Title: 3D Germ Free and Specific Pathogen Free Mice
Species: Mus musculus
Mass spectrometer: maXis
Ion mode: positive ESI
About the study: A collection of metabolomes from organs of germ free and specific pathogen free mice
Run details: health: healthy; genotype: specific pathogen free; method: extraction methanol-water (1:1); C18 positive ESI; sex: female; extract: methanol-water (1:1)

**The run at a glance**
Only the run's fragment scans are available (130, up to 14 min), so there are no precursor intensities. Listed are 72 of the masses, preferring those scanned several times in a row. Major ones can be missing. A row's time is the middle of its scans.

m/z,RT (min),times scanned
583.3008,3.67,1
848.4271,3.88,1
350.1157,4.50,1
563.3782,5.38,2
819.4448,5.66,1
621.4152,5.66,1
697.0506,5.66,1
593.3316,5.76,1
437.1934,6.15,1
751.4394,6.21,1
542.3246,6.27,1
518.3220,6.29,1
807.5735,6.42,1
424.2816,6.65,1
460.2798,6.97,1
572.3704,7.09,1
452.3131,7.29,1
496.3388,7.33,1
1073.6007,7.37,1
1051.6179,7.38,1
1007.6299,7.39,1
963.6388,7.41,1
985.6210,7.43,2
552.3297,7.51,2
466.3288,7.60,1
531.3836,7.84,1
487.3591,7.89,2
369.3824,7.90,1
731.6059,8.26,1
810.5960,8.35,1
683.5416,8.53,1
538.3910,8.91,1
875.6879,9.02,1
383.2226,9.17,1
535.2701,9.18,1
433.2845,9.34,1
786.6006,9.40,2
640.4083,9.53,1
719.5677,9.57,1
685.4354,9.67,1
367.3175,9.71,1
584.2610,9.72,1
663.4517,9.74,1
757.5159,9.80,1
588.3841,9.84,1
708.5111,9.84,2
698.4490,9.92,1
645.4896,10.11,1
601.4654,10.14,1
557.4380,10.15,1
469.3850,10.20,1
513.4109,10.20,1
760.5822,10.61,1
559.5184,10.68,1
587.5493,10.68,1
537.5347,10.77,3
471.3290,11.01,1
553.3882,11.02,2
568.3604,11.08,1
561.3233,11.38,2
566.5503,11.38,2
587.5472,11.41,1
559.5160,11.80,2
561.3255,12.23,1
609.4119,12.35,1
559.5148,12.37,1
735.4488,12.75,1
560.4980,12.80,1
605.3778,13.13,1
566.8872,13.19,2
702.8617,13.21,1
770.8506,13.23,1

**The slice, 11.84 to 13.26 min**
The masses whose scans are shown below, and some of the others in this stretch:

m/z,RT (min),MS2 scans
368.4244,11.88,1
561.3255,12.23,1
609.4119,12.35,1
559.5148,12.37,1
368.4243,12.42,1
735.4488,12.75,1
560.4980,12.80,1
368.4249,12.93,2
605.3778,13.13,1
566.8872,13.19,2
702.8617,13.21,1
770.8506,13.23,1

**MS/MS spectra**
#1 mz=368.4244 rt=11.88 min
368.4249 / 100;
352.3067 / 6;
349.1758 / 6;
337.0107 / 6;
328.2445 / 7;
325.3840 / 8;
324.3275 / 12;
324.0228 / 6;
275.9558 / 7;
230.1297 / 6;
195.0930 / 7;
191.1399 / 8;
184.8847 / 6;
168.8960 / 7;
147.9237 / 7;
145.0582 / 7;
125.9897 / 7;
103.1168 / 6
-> Tentative composition C25H54N+.

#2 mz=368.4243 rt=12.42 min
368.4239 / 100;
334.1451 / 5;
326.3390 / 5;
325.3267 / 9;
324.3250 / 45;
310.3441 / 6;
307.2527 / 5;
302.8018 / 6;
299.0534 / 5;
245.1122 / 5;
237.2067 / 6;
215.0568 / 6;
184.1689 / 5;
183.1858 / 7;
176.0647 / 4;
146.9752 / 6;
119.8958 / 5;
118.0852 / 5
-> Tentative composition C25H54N+. This scan alone may not settle the call.

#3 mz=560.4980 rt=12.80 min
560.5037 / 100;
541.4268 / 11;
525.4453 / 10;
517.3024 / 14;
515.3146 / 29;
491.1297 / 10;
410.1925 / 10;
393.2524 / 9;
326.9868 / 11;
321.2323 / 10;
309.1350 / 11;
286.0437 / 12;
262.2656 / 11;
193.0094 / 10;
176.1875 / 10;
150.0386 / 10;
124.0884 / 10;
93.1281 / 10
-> Tentative composition C34H67NNaO3+. Another ion of the same compound would help confirm this.

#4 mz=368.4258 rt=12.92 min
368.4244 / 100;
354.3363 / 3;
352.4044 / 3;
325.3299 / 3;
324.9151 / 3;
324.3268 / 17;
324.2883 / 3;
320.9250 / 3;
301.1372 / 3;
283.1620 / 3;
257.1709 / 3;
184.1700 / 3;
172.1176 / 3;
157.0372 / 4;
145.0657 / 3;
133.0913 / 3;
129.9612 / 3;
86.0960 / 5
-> Tentative composition C25H54N+. This scan alone may not settle the call.

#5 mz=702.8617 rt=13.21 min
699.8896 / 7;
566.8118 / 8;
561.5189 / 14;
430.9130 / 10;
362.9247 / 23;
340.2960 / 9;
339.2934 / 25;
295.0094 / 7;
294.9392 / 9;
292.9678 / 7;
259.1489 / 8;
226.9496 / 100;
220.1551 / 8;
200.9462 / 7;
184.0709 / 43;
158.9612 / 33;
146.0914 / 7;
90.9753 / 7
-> Likely salt cluster ion. This scan alone may not settle the call. (p = 0.89)

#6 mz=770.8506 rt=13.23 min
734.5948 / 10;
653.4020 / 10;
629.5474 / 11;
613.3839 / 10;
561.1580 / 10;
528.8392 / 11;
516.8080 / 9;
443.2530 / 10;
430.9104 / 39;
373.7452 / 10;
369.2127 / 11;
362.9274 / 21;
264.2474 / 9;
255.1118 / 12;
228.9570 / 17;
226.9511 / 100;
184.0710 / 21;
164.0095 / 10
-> Likely salt cluster ion. This scan alone may not settle the call. (p = 0.88)

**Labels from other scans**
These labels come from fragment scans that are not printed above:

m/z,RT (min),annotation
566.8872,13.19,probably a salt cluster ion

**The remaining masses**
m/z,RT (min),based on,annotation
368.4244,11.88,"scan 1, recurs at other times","tentatively C25H54N+ (perhaps background, or a peak's tail)"
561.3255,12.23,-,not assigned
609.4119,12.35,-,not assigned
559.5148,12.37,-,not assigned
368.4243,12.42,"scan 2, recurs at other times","tentatively C25H54N+ (perhaps background, or a peak's tail)"
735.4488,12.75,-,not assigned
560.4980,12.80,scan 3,tentatively C34H67NNaO3+
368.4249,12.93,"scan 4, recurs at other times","tentatively C25H54N+ (perhaps background, or a peak's tail)"
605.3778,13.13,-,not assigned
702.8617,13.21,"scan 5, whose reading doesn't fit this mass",not assigned
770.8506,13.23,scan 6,probably a salt cluster ion